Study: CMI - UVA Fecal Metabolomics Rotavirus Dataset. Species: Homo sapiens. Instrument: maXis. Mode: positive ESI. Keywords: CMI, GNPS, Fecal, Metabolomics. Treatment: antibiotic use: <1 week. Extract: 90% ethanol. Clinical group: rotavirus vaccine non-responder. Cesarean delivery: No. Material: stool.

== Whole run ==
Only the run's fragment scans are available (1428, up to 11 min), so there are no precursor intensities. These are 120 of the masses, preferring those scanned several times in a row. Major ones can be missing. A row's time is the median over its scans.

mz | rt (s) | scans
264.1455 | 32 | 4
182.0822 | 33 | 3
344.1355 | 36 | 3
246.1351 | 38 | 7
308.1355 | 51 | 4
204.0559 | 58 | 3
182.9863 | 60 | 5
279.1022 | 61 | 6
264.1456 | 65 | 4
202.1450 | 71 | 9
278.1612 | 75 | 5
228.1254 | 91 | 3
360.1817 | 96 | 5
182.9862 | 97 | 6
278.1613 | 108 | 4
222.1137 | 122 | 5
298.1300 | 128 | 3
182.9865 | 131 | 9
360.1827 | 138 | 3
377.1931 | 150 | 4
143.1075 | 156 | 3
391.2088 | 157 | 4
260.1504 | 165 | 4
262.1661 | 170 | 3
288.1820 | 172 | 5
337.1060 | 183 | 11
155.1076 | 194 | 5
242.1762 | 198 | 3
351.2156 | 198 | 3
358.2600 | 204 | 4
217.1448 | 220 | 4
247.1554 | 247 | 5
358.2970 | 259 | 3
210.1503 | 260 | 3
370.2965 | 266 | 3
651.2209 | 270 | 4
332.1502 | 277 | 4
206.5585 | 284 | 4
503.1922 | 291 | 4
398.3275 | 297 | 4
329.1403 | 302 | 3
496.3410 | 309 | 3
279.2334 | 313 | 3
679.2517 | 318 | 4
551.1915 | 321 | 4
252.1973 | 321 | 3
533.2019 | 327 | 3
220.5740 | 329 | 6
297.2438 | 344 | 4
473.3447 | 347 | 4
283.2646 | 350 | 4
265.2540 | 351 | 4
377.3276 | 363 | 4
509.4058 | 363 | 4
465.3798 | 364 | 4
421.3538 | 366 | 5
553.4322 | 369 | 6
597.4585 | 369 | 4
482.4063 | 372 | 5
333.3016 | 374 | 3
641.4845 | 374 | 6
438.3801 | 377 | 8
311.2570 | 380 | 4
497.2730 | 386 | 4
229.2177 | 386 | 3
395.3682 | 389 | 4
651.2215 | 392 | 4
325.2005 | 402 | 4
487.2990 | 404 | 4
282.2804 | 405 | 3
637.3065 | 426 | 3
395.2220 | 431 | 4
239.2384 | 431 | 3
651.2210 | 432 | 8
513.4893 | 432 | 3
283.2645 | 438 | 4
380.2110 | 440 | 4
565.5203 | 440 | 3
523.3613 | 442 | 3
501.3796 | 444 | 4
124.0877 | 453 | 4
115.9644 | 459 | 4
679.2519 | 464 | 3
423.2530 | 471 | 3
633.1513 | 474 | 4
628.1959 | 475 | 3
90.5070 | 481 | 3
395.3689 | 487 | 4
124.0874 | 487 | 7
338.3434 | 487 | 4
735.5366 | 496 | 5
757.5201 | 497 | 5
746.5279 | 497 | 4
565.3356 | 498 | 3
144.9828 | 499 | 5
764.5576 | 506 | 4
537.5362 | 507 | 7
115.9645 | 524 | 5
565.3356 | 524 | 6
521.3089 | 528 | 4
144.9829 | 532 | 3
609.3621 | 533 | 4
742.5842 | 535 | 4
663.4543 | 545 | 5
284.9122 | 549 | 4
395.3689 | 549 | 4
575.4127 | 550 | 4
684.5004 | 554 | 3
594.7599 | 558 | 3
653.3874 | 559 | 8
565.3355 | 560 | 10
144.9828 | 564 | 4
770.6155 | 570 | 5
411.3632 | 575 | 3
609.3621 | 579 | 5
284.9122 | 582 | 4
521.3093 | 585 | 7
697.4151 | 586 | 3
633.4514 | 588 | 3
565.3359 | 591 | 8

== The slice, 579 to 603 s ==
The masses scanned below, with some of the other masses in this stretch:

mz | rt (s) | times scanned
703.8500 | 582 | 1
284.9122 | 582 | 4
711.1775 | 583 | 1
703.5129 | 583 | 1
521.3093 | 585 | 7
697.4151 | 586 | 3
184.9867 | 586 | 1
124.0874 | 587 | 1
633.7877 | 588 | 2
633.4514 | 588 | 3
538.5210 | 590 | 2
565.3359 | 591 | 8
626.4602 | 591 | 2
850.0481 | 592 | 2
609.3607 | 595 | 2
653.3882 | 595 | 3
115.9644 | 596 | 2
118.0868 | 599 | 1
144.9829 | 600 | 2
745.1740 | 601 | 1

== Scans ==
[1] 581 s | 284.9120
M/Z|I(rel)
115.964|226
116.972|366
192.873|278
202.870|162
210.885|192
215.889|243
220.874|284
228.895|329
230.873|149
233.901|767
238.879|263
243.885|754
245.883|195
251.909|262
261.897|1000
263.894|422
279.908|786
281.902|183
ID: Reads as inorganic or metal-containing ion. Estimated probability 0.80.

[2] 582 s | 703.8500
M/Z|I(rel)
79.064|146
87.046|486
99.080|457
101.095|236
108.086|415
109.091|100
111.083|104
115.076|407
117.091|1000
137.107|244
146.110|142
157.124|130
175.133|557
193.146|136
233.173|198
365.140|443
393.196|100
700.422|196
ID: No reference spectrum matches. Formula: undetermined. Small ions: 157.124 C9H17O2+, 115.076 C6H11O2+.

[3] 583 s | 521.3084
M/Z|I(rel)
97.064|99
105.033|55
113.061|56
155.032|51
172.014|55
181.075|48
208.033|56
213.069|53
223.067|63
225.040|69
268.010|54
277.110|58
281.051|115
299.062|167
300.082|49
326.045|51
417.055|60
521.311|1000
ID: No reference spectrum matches. Formula: undetermined. Small ions: 113.061 C6H9O2+.

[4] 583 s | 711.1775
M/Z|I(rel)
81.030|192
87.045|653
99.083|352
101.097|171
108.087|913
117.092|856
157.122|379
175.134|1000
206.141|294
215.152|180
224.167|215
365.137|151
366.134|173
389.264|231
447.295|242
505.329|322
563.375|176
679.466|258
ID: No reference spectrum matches. Formula: undetermined. Small ions: 117.092 C6H13O2+, 101.097 C6H13O+, 87.045 C4H7O2+.

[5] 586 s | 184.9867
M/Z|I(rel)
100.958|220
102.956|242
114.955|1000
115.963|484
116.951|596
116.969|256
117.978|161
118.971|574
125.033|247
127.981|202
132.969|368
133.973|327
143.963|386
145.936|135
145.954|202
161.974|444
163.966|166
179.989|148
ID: Reads as inorganic or metal-containing ion. Estimated probability 0.65.

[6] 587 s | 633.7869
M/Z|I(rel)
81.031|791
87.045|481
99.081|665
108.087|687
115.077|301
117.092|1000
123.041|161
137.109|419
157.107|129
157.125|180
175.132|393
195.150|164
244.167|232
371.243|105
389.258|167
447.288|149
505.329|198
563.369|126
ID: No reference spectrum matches. Formula: undetermined. Small ions: 117.092 C6H13O2+, 115.077 C6H11O2+, 87.045 C4H7O2+.

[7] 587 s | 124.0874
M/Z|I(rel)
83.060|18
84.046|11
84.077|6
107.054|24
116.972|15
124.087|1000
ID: Composition C6H10N3+; not identified further.

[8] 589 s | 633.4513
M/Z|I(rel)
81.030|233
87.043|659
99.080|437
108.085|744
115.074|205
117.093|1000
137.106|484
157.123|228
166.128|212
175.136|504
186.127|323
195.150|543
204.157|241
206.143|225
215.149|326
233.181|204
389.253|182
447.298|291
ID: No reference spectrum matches. Formula: undetermined. Small ions: 157.123 C9H17O2+, 87.043 C4H7O2+.

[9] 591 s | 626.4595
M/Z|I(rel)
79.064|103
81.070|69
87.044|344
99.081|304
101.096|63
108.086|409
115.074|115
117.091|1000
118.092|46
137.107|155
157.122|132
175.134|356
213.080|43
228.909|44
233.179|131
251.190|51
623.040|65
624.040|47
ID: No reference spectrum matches. Formula: undetermined. Small ions: 137.107 C8H13N2+, 87.044 C4H7O2+, 81.070 C6H9+.

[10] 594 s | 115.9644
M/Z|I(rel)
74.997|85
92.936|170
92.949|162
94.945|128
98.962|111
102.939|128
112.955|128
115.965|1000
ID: Reads as inorganic or metal-containing ion. Estimated probability 0.65.

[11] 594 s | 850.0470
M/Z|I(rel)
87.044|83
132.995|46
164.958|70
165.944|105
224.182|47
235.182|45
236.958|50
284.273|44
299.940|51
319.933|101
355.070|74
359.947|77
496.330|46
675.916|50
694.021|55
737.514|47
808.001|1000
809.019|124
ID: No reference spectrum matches. Formula: undetermined. Losses from the precursor: C3H6 to 808.001. Small ions: 87.044 C4H7O2+.

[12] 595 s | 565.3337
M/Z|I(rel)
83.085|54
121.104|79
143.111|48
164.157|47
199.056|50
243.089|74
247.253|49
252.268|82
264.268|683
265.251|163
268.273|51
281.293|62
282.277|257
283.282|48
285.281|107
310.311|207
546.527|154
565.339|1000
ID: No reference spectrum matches. Formula: undetermined. Small ions: 83.085 C6H11+.

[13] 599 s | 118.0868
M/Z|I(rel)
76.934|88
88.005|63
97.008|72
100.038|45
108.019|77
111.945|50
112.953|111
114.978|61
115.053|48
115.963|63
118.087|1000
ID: Tentative composition C5H12NO2+.

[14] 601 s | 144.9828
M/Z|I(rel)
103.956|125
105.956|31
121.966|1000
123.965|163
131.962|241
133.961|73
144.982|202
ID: Tentative composition C5H2N2NaS+. The call may need more than this one scan. Some main peaks are unassigned, so the spectrum may be mixed.

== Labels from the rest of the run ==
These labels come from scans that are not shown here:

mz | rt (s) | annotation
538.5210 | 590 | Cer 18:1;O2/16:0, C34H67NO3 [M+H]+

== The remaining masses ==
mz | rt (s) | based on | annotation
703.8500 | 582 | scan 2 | no label
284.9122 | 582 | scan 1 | probably an inorganic or metal-containing ion
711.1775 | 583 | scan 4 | no label
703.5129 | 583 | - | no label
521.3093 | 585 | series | likely a PEG-type polymer or detergent, in a series with steps of C2H4O
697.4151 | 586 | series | likely a PEG-type polymer or detergent, in a series with steps of C2H4O
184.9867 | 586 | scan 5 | probably an inorganic or metal-containing ion
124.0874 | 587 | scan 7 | probably C6H10N3+
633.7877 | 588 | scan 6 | no label
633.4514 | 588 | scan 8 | no label
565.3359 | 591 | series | likely a PEG-type polymer or detergent, in a series with steps of C2H4O
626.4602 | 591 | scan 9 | no label
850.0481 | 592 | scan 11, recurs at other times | no label (perhaps background, or a peak's tail)
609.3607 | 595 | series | likely a PEG-type polymer or detergent, in a series with steps of C2H4O
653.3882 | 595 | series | likely a PEG-type polymer or detergent, in a series with steps of C2H4O
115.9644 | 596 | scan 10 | probably an inorganic or metal-containing ion
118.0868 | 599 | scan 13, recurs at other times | tentatively C5H12NO2+ (perhaps background, or a peak's tail)
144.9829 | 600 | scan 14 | tentatively C5H2N2NaS+ (the spectrum may be mixed)
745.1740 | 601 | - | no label